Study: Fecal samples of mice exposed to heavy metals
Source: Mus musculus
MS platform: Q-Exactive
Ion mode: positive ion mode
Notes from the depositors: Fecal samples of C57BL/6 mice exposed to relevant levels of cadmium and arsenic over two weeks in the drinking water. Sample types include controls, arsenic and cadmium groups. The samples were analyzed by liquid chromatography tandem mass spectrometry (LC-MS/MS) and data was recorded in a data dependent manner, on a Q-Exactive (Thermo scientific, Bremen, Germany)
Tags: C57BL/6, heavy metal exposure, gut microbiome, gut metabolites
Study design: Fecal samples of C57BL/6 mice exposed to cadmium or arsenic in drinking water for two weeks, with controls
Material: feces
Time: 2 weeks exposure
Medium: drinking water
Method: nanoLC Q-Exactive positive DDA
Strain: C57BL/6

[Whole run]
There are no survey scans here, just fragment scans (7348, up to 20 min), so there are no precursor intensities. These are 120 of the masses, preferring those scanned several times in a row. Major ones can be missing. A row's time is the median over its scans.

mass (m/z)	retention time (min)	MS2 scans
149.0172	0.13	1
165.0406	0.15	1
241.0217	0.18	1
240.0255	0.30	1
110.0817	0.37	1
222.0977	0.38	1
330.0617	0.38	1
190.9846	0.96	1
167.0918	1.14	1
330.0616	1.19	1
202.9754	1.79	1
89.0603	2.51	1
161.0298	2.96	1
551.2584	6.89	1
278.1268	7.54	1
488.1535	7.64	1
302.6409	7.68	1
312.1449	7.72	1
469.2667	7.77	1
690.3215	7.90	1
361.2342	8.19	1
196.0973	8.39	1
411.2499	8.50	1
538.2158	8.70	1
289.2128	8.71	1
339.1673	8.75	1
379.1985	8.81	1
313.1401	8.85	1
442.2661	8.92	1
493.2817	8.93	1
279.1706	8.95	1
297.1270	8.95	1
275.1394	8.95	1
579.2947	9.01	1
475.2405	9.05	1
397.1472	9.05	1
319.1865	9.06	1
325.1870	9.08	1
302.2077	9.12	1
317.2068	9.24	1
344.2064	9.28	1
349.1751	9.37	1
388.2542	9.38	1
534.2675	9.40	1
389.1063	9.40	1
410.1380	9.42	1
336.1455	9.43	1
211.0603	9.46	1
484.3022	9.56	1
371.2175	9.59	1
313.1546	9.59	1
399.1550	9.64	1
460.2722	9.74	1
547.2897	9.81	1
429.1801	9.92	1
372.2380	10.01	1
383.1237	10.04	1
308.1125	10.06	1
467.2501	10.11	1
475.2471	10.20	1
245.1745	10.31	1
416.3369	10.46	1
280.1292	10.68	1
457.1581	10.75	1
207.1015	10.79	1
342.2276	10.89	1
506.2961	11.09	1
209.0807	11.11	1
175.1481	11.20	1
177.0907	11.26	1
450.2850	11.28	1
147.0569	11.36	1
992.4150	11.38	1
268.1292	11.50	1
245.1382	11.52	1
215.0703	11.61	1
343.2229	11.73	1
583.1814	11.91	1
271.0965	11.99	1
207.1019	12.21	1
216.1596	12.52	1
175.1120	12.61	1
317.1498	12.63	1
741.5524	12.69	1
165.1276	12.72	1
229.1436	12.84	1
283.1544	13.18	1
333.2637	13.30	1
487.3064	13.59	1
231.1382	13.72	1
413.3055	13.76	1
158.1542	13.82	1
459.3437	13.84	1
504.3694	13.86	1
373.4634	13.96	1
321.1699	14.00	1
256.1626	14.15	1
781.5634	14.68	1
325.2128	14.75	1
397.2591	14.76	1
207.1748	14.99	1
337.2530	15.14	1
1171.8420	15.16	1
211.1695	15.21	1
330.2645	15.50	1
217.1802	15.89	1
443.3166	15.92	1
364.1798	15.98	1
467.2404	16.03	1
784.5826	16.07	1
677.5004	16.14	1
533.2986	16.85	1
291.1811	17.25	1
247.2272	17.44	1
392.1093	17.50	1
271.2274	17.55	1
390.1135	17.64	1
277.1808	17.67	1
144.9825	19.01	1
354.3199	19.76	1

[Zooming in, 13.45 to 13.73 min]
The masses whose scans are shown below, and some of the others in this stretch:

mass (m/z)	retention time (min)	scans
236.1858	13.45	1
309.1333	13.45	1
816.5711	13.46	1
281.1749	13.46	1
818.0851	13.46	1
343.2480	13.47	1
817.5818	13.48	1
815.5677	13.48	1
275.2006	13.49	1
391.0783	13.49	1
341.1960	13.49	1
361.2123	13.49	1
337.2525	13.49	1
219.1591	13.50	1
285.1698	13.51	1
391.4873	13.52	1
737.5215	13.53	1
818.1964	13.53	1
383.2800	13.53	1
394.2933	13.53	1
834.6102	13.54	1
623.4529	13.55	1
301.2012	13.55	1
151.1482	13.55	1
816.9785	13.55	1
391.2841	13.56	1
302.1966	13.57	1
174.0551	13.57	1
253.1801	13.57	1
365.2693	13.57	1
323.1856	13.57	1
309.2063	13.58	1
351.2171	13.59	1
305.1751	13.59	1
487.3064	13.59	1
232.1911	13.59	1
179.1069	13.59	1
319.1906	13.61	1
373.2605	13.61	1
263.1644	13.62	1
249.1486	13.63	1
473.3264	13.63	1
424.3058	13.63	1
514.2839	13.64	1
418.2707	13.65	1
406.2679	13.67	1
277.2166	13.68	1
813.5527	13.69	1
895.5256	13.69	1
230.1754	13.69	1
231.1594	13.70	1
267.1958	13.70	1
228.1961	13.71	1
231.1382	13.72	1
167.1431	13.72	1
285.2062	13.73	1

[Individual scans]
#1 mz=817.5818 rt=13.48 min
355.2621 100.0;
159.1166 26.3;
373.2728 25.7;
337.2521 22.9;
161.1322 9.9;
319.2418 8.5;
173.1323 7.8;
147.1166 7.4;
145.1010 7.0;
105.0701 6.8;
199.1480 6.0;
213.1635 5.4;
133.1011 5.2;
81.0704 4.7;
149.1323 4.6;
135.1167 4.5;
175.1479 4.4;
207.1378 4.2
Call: The ion is C48H81O10+.

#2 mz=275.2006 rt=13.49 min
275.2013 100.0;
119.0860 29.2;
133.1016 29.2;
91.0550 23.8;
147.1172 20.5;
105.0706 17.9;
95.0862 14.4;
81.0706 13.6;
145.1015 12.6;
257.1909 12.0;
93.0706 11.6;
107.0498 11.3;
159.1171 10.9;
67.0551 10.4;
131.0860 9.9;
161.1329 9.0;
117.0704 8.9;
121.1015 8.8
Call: The ion is C18H27O2+. May be an in-source fragment. (p = 1.00).
Peaks:
  275.2013: precursor
  257.1909: C18H25O+ (H2O lost)
  161.1329: C12H17+ (C6H10O2 lost)
  159.1171: C12H15+ (C6H12O2 lost)
  147.1172: C11H15+ (C7H12O2 lost)
  145.1015: C11H13+ (C7H14O2 lost)
  133.1016: C10H13+ (C8H14O2 lost)
  131.0860: C10H11+ (C8H16O2 lost)
  121.1015: C9H13+ (C9H14O2 lost)
  119.0860: C9H11+ (C9H16O2 lost)
  117.0704: C9H9+ (C9H18O2 lost)
  107.0498: C7H7O+ (C11H20O lost)
  105.0706: C8H9+ (C10H18O2 lost)
  95.0862: C7H11+ (C11H16O2 lost)
  93.0706: C7H9+ (C11H18O2 lost)
  91.0550: C7H7+ (C11H20O2 lost)
  81.0706: C6H9+ (C12H18O2 lost)
  67.0551: C5H7+

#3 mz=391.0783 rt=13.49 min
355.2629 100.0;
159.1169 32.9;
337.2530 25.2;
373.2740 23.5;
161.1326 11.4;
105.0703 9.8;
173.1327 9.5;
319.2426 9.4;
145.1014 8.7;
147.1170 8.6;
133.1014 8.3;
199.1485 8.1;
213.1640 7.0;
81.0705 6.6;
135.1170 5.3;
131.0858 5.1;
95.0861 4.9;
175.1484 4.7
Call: Tentative composition C20H16NaO7+. This ion alone may not settle the call. Some main peaks are unassigned, so the spectrum may be mixed.

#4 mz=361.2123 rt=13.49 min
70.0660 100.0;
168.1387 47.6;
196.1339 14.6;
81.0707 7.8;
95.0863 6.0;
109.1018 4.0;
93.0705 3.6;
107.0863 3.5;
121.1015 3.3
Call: Tentatively CC(C)(C)CC(=O)N1CCCC1C(=O)NC(Cc1ccccc1)C(=O)O or a related isomer (C20H28N2O4, [M+H]+). (p = 0.51). Class: Carboxylic acids and derivatives.
Peaks:
  196.1339: C11H18NO2+ (C9H11NO2 lost)
  168.1387: C10H18NO+ (C10H11NO3 lost)
  109.1018: C8H13+
  95.0863: C7H11+
  81.0707: C6H9+
  70.0660: C4H8N+

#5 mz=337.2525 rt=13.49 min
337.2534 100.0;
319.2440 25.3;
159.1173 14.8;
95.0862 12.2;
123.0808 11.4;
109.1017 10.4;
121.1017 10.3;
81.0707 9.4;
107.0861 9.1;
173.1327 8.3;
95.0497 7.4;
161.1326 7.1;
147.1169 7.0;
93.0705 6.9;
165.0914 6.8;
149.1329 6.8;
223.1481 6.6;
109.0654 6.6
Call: Tentative composition C24H33O+. (p = 0.53).
Peaks:
  337.2534: precursor
  319.2440: C24H31+ (H2O lost)
  223.1481: C17H19+ (C7H14O lost)
  173.1327: C13H17+ (C11H16O lost)
  161.1326: C12H17+ (C12H16O lost)
  159.1173: C12H15+ (C12H18O lost)
  149.1329: C11H17+ (C13H16O lost)
  147.1169: C11H15+ (C13H18O lost)
  123.0808: C8H11O+
  121.1017: C9H13+
  109.1017: C8H13+
  109.0654: C7H9O+
  107.0861: C8H11+
  95.0862: C7H11+
  95.0497: C6H7O+
  93.0705: C7H9+
  81.0707: C6H9+

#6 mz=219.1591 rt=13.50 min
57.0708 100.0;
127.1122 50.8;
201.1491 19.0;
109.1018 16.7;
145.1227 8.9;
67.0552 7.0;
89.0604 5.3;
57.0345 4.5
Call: C11H22O4, seen as [M+H]+: MG 8:0.
Peaks:
  201.1491: C11H21O3+ (H2O lost)
  145.1227: C8H17O2+ (C3H6O2 lost)
  127.1122: C8H15O+ (C3H8O3 lost)
  109.1018: C8H13+
  89.0604: C4H9O2+ (C7H14O2 lost)
  67.0552: C5H7+
  57.0708: C4H9+ (C7H14O4 lost)
  57.0345: C3H5O+ (C8H18O3 lost)

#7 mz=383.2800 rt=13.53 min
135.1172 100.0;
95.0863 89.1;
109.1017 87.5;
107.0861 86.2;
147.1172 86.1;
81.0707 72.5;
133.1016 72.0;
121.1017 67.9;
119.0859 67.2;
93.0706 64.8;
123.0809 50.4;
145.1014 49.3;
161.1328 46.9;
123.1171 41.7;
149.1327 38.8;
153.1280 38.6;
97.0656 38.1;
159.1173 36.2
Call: Likely formula C22H38O5 ([M+H]+, ion C22H39O5+). (p = 0.93).
Peaks:
  161.1328: C12H17+
  159.1173: C12H15+
  153.1280: C10H17O+
  149.1327: C11H17+
  147.1172: C11H15+
  145.1014: C11H13+
  135.1172: C10H15+
  133.1016: C10H13+
  123.1171: C9H15+
  123.0809: C8H11O+
  121.1017: C9H13+
  119.0859: C9H11+
  109.1017: C8H13+
  107.0861: C8H11+
  97.0656: C6H9O+
  95.0863: C7H11+
  93.0706: C7H9+
  81.0707: C6H9+

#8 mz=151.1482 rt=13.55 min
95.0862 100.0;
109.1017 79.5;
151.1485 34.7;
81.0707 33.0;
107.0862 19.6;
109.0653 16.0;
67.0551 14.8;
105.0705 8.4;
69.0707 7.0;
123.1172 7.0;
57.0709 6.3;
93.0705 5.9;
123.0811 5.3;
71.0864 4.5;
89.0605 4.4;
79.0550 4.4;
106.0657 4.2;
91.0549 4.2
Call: The ion is C11H19+. (p = 1.00).
Peaks:
  151.1485: precursor
  123.1172: C9H15+ (C2H4 lost)
  109.1017: C8H13+ (C3H6 lost)
  107.0862: C8H11+ (C3H8 lost)
  95.0862: C7H11+ (C4H8 lost)
  93.0705: C7H9+ (C4H10 lost)
  81.0707: C6H9+ (C5H10 lost)
  79.0550: C6H7+ (C5H12 lost)
  71.0864: C5H11+ (C6H8 lost)
  69.0707: C5H9+ (C6H10 lost)
  67.0551: C5H7+ (C6H12 lost)
  57.0709: C4H9+ (C7H10 lost)

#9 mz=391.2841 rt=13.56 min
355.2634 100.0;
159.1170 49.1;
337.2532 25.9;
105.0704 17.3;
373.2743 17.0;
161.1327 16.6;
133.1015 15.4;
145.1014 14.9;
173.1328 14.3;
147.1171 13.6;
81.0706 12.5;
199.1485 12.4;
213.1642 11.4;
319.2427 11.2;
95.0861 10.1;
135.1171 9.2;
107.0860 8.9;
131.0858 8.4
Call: Likely formula C24H38O4 ([M+H]+, ion C24H39O4+). (p = 0.81).
Chance of each structure for C24H38O4 [M+H]+:
  CC(CCC(=O)O)C1CCC2C3CC(=O)C4CC(O)CCC4(C)C3CCC12C (0.09)
  3beta,7beta-Dihydroxychol-5-en-24-oic Acid, CC(CCC(=O)O)C1CCC2C3C(O)C=C4CC(O)CCC4(C)C3CCC12C (0.05)
  none of these (0.86)
Peaks:
  373.2743: C24H37O3+ (H2O lost)
  355.2634: C24H35O2+ (2 H2O lost)
  337.2532: C24H33O+ (3 H2O lost)
  319.2427: C24H31+
  213.1642: C16H21+ (C8H18O4 lost)
  199.1485: C15H19+ (C9H20O4 lost)
  173.1328: C13H17+
  161.1327: C12H17+
  159.1170: C12H15+
  147.1171: C11H15+
  145.1014: C11H13+
  135.1171: C10H15+
  133.1015: C10H13+
  131.0858: C10H11+
  107.0860: C8H11+
  105.0704: C8H9+
  95.0861: C7H11+
  81.0706: C6H9+

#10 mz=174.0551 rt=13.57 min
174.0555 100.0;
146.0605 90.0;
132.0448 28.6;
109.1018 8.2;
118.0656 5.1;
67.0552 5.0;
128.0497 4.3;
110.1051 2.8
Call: The ion is C10H8NO2+. (p = 1.00). Class: Indoles and derivatives.
Chance of each structure:
  (2-oxo-2,3-dihydro-1H-indol-3-yl)acetic acid, O=C(O)CC1C(O)=Nc2ccccc21 as [M+H-H2O]+ (0.32)
  1,8b-dihydrofuro[2,3-b]indol-2-one, O=C1CC2C(=Nc3ccccc32)O1 as [M+H]+ (0.04)
  none of these (0.64)
Peaks:
  174.0555: precursor
  146.0605: C9H8NO+ (CO lost)
  132.0448: C8H6NO+ (C2H2O lost)
  128.0497: C9H6N+ (CH2O2 lost)
  118.0656: C8H8N+ (C2O2 lost)

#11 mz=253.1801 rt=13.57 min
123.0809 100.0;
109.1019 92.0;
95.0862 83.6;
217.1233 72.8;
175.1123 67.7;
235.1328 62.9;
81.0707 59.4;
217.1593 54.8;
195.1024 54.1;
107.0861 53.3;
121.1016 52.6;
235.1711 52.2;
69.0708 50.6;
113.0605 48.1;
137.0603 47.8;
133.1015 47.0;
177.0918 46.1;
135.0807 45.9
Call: Likely formula C15H24O3 ([M+H]+, ion C15H25O3+). (p = 0.72).
Peaks:
  235.1711: C15H23O2+ (H2O lost)
  217.1593: C15H21O+ (2 H2O lost)
  195.1024: C11H15O3+ (C4H10 lost)
  175.1123: C12H15O+
  137.0603: C8H9O2+ (C7H16O lost)
  135.0807: C9H11O+ (C6H14O2 lost)
  133.1015: C10H13+ (C5H12O3 lost)
  123.0809: C8H11O+ (C7H14O2 lost)
  121.1016: C9H13+ (C6H12O3 lost)
  113.0605: C6H9O2+ (C9H16O lost)
  109.1019: C8H13+ (C7H12O3 lost)
  107.0861: C8H11+ (C7H14O3 lost)
  95.0862: C7H11+ (C8H14O3 lost)
  81.0707: C6H9+ (C9H16O3 lost)
  69.0708: C5H9+ (C10H16O3 lost)

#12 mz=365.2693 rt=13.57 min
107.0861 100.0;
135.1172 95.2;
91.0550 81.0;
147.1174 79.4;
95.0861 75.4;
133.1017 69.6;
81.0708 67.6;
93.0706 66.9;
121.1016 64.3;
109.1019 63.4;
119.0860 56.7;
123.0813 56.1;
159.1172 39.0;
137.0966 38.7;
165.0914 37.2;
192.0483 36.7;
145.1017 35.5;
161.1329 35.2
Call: Appears at about the same time as scan 7, and together they fit one molecule, C22H38O5, as [M+H]+ there and [M+H-H2O]+ here. So this ion is probably C22H37O4+.
Peaks:
  165.0914: C10H13O2+
  161.1329: C12H17+
  159.1172: C12H15+
  147.1174: C11H15+
  145.1017: C11H13+
  137.0966: C9H13O+
  135.1172: C10H15+
  133.1017: C10H13+
  123.0813: C8H11O+
  121.1016: C9H13+
  119.0860: C9H11+
  109.1019: C8H13+
  107.0861: C8H11+
  95.0861: C7H11+
  93.0706: C7H9+
  91.0550: C7H7+
  81.0708: C6H9+

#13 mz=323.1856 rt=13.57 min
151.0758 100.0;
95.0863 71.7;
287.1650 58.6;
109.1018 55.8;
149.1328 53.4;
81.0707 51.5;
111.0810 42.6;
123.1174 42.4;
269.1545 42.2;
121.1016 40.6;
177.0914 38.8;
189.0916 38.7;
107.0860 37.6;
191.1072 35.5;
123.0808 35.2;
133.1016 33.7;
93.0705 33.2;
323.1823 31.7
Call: Likely formula C18H26O5 ([M+H]+, ion C18H27O5+). (p = 0.83).
Peaks:
  287.1650: C18H23O3+ (2 H2O lost)
  269.1545: C18H21O2+ (3 H2O lost)
  191.1072: C12H15O2+ (C6H12O3 lost)
  189.0916: C12H13O2+ (C6H14O3 lost)
  177.0914: C11H13O2+ (C7H14O3 lost)
  151.0758: C9H11O2+ (C9H16O3 lost)
  149.1328: C11H17+ (C7H10O5 lost)
  133.1016: C10H13+ (C8H14O5 lost)
  123.1174: C9H15+
  123.0808: C8H11O+
  121.1016: C9H13+
  111.0810: C7H11O+
  109.1018: C8H13+
  107.0860: C8H11+
  95.0863: C7H11+
  93.0705: C7H9+
  81.0707: C6H9+

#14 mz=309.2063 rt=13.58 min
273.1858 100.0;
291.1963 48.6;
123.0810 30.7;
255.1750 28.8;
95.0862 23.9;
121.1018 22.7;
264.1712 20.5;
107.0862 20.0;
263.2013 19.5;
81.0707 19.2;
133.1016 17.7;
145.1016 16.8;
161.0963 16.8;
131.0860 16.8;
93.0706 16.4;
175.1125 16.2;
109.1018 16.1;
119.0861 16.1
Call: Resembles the [M+H-H2O]+ spectrum of FA 18:2;O3 (m/z 311.2217); the precursor differs by -H2. 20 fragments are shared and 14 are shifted. Ion formula C18H29O4+. The scaffold is a hypothesis.
Peaks:
  291.1963: C18H27O3+ (H2O lost)
  273.1858: C18H25O2+ (2 H2O lost)
  255.1750: C18H23O+ (3 H2O lost)
  175.1125: C12H15O+ (C6H14O3 lost)
  161.0963: C11H13O+ (C7H16O3 lost)
  145.1016: C11H13+ (C7H16O4 lost)
  133.1016: C10H13+ (C8H16O4 lost)
  131.0860: C10H11+ (C8H18O4 lost)
  123.0810: C8H11O+ (C10H18O3 lost)
  121.1018: C9H13+ (C9H16O4 lost)
  119.0861: C9H11+ (C9H18O4 lost)
  109.1018: C8H13+
  107.0862: C8H11+
  95.0862: C7H11+
  93.0706: C7H9+
  81.0707: C6H9+

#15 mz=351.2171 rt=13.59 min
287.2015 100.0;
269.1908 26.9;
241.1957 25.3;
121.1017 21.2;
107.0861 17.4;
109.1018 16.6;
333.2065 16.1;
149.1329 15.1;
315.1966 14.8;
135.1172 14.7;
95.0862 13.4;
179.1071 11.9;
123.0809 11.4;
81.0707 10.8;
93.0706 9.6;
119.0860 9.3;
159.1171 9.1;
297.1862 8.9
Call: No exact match. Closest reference: pinusolidic acid, C=C1CCC2C(C)(C(=O)O)CCCC2(C)C1CCC1=CCOC1=O ([M+H]+ 333.2060), shifted by +18.0106 (+H2O). 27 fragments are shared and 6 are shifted. That gives C20H31O5+. The link is tentative.
Peaks:
  333.2065: C20H29O4+ (H2O lost)
  315.1966: C20H27O3+ (2 H2O lost)
  297.1862: C20H25O2+ (3 H2O lost)
  287.2015: C19H27O2+ (CH2O2 + H2O lost)
  269.1908: C19H25O+
  179.1071: C11H15O2+ (C9H16O3 lost)
  159.1171: C12H15+ (C8H16O5 lost)
  149.1329: C11H17+
  135.1172: C10H15+
  123.0809: C8H11O+
  121.1017: C9H13+
  119.0860: C9H11+
  109.1018: C8H13+
  107.0861: C8H11+
  95.0862: C7H11+
  93.0706: C7H9+
  81.0707: C6H9+

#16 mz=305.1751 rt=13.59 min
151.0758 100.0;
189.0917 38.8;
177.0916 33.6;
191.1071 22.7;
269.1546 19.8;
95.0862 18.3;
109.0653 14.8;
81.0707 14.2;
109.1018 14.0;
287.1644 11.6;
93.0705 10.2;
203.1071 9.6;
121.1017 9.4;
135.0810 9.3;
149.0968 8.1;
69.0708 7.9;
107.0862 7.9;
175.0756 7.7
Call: The ion is C18H25O4+. (p = 1.00).
Peaks:
  287.1644: C18H23O3+ (H2O lost)
  269.1546: C18H21O2+ (2 H2O lost)
  203.1071: C13H15O2+ (C5H10O2 lost)
  191.1071: C12H15O2+ (C6H10O2 lost)
  189.0917: C12H13O2+ (C6H12O2 lost)
  177.0916: C11H13O2+ (C7H12O2 lost)
  175.0756: C11H11O2+ (C7H14O2 lost)
  151.0758: C9H11O2+ (C9H14O2 lost)
  149.0968: C10H13O+ (C8H12O3 lost)
  135.0810: C9H11O+ (C9H14O3 lost)
  121.1017: C9H13+ (C9H12O4 lost)
  109.1018: C8H13+ (C10H12O4 lost)
  109.0653: C7H9O+ (C11H16O3 lost)
  107.0862: C8H11+ (C10H14O4 lost)
  95.0862: C7H11+
  93.0705: C7H9+
  81.0707: C6H9+
  69.0708: C5H9+

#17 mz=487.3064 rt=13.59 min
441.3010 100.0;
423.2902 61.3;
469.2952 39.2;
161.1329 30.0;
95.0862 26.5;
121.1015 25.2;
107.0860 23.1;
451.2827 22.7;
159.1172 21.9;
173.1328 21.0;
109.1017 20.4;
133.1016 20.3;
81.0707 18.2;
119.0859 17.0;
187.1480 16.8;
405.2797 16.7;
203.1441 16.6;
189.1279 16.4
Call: The ion is C29H43O6+. (p = 1.00).
Peaks:
  469.2952: C29H41O5+ (H2O lost)
  441.3010: C28H41O4+ (CH2O2 lost)
  423.2902: C28H39O3+ (CH2O2 + H2O lost)
  405.2797: C28H37O2+
  203.1441: C14H19O+
  189.1279: C13H17O+
  187.1480: C14H19+
  173.1328: C13H17+
  161.1329: C12H17+
  159.1172: C12H15+
  133.1016: C10H13+
  121.1015: C9H13+
  119.0859: C9H11+
  109.1017: C8H13+
  107.0860: C8H11+
  95.0862: C7H11+
  81.0707: C6H9+

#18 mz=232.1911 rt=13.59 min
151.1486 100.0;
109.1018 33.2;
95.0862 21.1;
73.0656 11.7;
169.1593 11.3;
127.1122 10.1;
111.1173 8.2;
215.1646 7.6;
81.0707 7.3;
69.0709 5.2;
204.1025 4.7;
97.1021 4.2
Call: The ion is C12H26NO3+. (p = 1.00).
Peaks:
  215.1646: C12H23O3+ (NH3 lost)
  169.1593: C11H21O+ (CH5NO2 lost)
  151.1486: C11H19+
  127.1122: C8H15O+ (C4H11NO2 lost)
  111.1173: C8H15+ (C4H11NO3 lost)
  109.1018: C8H13+
  97.1021: C7H13+ (C5H13NO3 lost)
  95.0862: C7H11+
  81.0707: C6H9+
  73.0656: C4H9O+ (C8H17NO2 lost)
  69.0709: C5H9+ (C7H17NO3 lost)

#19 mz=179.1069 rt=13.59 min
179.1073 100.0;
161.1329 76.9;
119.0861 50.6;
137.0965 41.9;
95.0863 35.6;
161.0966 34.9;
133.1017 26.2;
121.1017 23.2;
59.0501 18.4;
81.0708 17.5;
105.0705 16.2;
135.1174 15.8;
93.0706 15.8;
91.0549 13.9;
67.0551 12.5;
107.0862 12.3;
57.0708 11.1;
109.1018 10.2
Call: The ion is C11H15O2+. May be an in-source fragment. (p = 1.00).
Peaks:
  179.1073: precursor
  161.0966: C11H13O+ (H2O lost)
  137.0965: C9H13O+ (C2H2O lost)
  135.1174: C10H15+ (CO2 lost)
  133.1017: C10H13+ (CH2O2 lost)
  121.1017: C9H13+ (C2H2O2 lost)
  119.0861: C9H11+ (C2H4O2 lost)
  109.1018: C8H13+ (C3H2O2 lost)
  107.0862: C8H11+ (C3H4O2 lost)
  105.0705: C8H9+ (C3H6O2 lost)
  95.0863: C7H11+ (C4H4O2 lost)
  93.0706: C7H9+ (C4H6O2 lost)
  91.0549: C7H7+ (C4H8O2 lost)
  81.0708: C6H9+ (C5H6O2 lost)
  67.0551: C5H7+ (C6H8O2 lost)
  59.0501: C3H7O+ (C8H8O lost)
  57.0708: C4H9+ (C7H6O2 lost)

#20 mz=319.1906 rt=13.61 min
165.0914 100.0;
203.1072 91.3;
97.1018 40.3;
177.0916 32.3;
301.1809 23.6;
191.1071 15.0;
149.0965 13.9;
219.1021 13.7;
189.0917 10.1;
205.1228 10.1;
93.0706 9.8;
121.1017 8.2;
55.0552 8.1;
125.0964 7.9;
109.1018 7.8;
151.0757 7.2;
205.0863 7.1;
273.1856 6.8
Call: The ion is C19H27O4+. (p = 1.00).
Peaks:
  301.1809: C19H25O3+ (H2O lost)
  273.1856: C18H25O2+ (CH2O2 lost)
  219.1021: C13H15O3+ (C6H12O lost)
  205.1228: C13H17O2+ (C6H10O2 lost)
  205.0863: C12H13O3+ (C7H14O lost)
  203.1072: C13H15O2+ (C6H12O2 lost)
  191.1071: C12H15O2+ (C7H12O2 lost)
  189.0917: C12H13O2+ (C7H14O2 lost)
  177.0916: C11H13O2+ (C8H14O2 lost)
  165.0914: C10H13O2+ (C9H14O2 lost)
  151.0757: C9H11O2+ (C10H16O2 lost)
  149.0965: C10H13O+ (C9H14O3 lost)
  125.0964: C8H13O+ (C11H14O3 lost)
  121.1017: C9H13+ (C10H14O4 lost)
  109.1018: C8H13+
  97.1018: C7H13+
  93.0706: C7H9+
  55.0552: C4H7+

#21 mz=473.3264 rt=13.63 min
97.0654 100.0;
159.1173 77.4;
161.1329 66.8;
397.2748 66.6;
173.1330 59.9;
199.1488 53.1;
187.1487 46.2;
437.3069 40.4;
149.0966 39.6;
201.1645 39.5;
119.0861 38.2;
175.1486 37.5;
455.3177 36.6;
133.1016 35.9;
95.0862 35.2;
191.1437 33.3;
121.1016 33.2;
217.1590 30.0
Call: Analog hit: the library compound | C=C(C)C1CCC2(C(=O)O)CCC3(C)C(CCC4C5(C)CCC(=O)C(C)(C)C5C(O)CC43C)C12 | [M+H]+ | delta +1.9793 | +O -CH2. 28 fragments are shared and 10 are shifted. Formula C29H44O5, [M+H]+. The formula is firmer than the structure.
Peaks:
  455.3177: C29H43O4+ (H2O lost)
  437.3069: C29H41O3+ (2 H2O lost)
  217.1590: C15H21O+
  201.1645: C15H21+
  199.1488: C15H19+
  191.1437: C13H19O+
  187.1487: C14H19+
  175.1486: C13H19+
  173.1330: C13H17+
  161.1329: C12H17+
  159.1173: C12H15+
  149.0966: C10H13O+
  133.1016: C10H13+
  121.1016: C9H13+
  119.0861: C9H11+
  97.0654: C6H9O+
  95.0862: C7H11+

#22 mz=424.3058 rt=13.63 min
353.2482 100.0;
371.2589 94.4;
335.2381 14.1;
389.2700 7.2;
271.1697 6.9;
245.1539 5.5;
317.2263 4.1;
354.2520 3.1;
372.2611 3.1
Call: [M+NH4]+ of C24H38O5; probably CC(CCC(=O)O)C1CCC2C3C(=O)C(O)C4CC(O)CCC4(C)C3CCC12C or a near isomer. (p = 0.71). Class: Steroids and steroid derivatives.
Chance of each structure for C24H38O5 [M+NH4]+:
  CC(CCC(=O)O)C1CCC2C3C(=O)C(O)C4CC(O)CCC4(C)C3CCC12C (0.14)
  none of these (0.86)
Peaks:
  389.2700: C24H37O4+ (H2O + NH3 lost)
  371.2589: C24H35O3+ (2 H2O + NH3 lost)
  353.2482: C24H33O2+
  335.2381: C24H31O+

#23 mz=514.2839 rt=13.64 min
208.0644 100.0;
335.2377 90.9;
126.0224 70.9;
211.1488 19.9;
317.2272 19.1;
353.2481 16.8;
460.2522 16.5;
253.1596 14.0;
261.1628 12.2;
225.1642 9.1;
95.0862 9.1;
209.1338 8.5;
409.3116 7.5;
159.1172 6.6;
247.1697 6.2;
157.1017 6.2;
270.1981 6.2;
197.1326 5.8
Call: The ion is C26H44NO7S+. (p = 1.00).
Peaks:
  460.2522: C26H38NO4S+ (3 H2O lost)
  353.2481: C24H33O2+
  335.2377: C24H31O+
  317.2272: C24H29+
  253.1596: C18H21O+
  247.1697: C16H23O2+
  225.1642: C17H21+
  211.1488: C16H19+
  209.1338: C16H17+
  208.0644: C7H14NO4S+
  197.1326: C15H17+
  159.1172: C12H15+
  157.1017: C12H13+
  126.0224: C2H8NO3S+
  95.0862: C7H11+

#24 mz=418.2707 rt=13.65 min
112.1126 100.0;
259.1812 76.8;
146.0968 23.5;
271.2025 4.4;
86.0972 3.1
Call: Tentative composition C23H36N3O4+. (p = 0.64).
Peaks:
  271.2025: C14H27N2O3+ (C9H9NO lost)
  259.1812: C16H23N2O+ (C7H13NO3 lost)
  146.0968: C10H12N+
  112.1126: C7H14N+

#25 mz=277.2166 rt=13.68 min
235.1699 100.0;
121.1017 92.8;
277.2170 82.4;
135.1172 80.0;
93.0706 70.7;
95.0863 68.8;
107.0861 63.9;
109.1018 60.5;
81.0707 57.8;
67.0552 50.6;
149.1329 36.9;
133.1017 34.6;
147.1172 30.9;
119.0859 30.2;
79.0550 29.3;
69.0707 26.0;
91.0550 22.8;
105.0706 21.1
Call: The ion is C18H29O2+. (p = 1.00).
Peaks:
  277.2170: precursor
  235.1699: C15H23O2+ (C3H6 lost)
  149.1329: C11H17+ (C7H12O2 lost)
  147.1172: C11H15+ (C7H14O2 lost)
  135.1172: C10H15+ (C8H14O2 lost)
  133.1017: C10H13+ (C8H16O2 lost)
  121.1017: C9H13+ (C9H16O2 lost)
  119.0859: C9H11+ (C9H18O2 lost)
  109.1018: C8H13+ (C10H16O2 lost)
  107.0861: C8H11+ (C10H18O2 lost)
  105.0706: C8H9+ (C10H20O2 lost)
  95.0863: C7H11+ (C11H18O2 lost)
  93.0706: C7H9+ (C11H20O2 lost)
  91.0550: C7H7+ (C11H22O2 lost)
  81.0707: C6H9+ (C12H20O2 lost)
  79.0550: C6H7+ (C12H22O2 lost)
  69.0707: C5H9+
  67.0552: C5H7+

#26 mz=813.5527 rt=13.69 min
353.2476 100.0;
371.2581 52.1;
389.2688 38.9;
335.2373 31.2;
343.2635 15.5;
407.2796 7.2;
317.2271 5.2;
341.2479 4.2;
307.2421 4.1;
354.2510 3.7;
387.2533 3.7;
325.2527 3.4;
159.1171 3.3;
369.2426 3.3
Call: Comes out with scan 22, and the two masses fit one molecule, C24H38O5, as [M+NH4]+ there and [2M+H]+ here. The ion is then C48H77O10+.
Peaks:
  407.2796: C24H39O5+
  389.2688: C24H37O4+
  371.2581: C24H35O3+
  353.2476: C24H33O2+
  343.2635: C23H35O2+
  341.2479: C23H33O2+
  335.2373: C24H31O+
  317.2271: C24H29+
  307.2421: C23H31+

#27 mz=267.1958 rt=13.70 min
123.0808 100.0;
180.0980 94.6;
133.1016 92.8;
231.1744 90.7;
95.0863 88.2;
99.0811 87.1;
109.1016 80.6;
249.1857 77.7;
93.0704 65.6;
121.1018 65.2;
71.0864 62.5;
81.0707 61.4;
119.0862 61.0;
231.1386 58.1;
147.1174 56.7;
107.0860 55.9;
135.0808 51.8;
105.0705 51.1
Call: The ion is C16H27O3+. (p = 1.00).
Peaks:
  249.1857: C16H25O2+ (H2O lost)
  231.1744: C16H23O+ (2 H2O lost)
  147.1174: C11H15+ (C5H12O3 lost)
  135.0808: C9H11O+ (C7H16O2 lost)
  133.1016: C10H13+ (C6H14O3 lost)
  123.0808: C8H11O+ (C8H16O2 lost)
  121.1018: C9H13+ (C7H14O3 lost)
  119.0862: C9H11+ (C7H16O3 lost)
  109.1016: C8H13+ (C8H14O3 lost)
  107.0860: C8H11+ (C8H16O3 lost)
  105.0705: C8H9+ (C8H18O3 lost)
  99.0811: C6H11O+ (C10H16O2 lost)
  95.0863: C7H11+ (C9H16O3 lost)
  93.0704: C7H9+ (C9H18O3 lost)
  81.0707: C6H9+ (C10H18O3 lost)
  71.0864: C5H11+ (C11H16O3 lost)

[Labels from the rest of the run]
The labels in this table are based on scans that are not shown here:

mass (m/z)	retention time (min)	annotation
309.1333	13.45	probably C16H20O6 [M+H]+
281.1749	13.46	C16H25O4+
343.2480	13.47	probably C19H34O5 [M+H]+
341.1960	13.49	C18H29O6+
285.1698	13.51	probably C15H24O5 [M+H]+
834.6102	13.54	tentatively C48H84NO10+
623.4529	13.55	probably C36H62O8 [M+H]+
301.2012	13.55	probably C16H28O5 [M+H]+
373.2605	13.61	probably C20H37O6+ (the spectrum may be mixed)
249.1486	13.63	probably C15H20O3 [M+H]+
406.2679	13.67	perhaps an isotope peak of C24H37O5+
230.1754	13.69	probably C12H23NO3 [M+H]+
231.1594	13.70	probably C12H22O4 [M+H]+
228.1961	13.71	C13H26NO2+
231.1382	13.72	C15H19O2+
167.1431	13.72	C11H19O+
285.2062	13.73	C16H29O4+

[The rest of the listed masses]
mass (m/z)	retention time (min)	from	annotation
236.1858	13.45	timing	probably [M+NH4]+ of the molecule that gives 219.1591 (putatively MG 8:0)
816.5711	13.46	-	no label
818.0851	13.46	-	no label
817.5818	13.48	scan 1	probably C48H81O10+
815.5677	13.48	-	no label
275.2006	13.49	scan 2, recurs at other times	C18H27O2+ (perhaps background, or a peak's tail)
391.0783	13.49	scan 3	tentatively C20H16NaO7+ (the spectrum may be mixed)
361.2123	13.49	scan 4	tentatively CC(C)(C)CC(=O)N1CCCC1C(=O)NC(Cc1ccccc1)C(=O)O or an isomer, C20H28N2O4 [M+H]+
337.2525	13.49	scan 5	tentatively C24H33O+
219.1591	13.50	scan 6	putatively MG 8:0, C11H22O4 [M+H]+
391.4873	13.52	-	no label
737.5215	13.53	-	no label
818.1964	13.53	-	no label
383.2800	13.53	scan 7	probably C22H38O5 [M+H]+
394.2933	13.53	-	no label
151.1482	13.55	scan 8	C11H19+
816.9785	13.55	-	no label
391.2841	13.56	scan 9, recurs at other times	probably C24H38O4 [M+H]+ (perhaps background, or a peak's tail)
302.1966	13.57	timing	probably [M+NH4]+ of the molecule that gives 285.1698 (C15H24O5)
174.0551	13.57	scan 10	C10H8NO2+
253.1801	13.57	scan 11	probably C15H24O3 [M+H]+
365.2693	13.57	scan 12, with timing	probably [M+H-H2O]+ of the molecule that gives 383.2800 (C22H38O5)
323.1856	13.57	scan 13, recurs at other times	probably C18H26O5 [M+H]+ (perhaps background, or a peak's tail)
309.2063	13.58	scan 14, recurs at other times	C18H29O4+ (perhaps background, or a peak's tail)
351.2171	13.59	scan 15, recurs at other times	C20H31O5+ (perhaps background, or a peak's tail)
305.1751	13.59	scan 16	C18H25O4+
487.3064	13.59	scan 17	C29H43O6+
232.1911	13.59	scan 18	C12H26NO3+
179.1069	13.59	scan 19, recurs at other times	C11H15O2+ (perhaps background, or a peak's tail)
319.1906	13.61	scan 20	C19H27O4+
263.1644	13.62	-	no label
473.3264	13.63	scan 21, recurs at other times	probably C29H44O5 [M+H]+ (perhaps background, or a peak's tail)
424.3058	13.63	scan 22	likely CC(CCC(=O)O)C1CCC2C3C(=O)C(O)C4CC(O)CCC4(C)C3CCC12C or an isomer, C24H38O5 [M+NH4]+
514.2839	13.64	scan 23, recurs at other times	C26H44NO7S+ (perhaps background, or a peak's tail)
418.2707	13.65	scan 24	tentatively C23H36N3O4+
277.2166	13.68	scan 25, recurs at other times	C18H29O2+ (perhaps background, or a peak's tail)
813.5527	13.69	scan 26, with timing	probably [2M+H]+ of the molecule that gives 424.3058 (C24H38O5)
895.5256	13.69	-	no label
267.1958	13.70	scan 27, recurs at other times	C16H27O3+ (perhaps background, or a peak's tail)

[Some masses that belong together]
- At 13.50 min, 2 masses probably come from one molecule, putatively MG 8:0 (C11H22O4): 219.1591 [M+H]+ and 236.1858 [M+NH4]+.
- At 13.51 min, 2 masses probably come from one molecule, C15H24O5: 285.1698 [M+H]+ and 302.1966 [M+NH4]+.
- At 13.53 min, 2 masses probably come from one molecule, C22H38O5: 383.2800 [M+H]+ and 365.2693 [M+H-H2O]+.
- At 13.63 min, 2 masses probably come from one molecule, likely CC(CCC(=O)O)C1CCC2C3C(=O)C(O)C4CC(O)CCC4(C)C3CCC12C or an isomer (C24H38O5): 424.3058 [M+NH4]+ and 813.5527 [2M+H]+.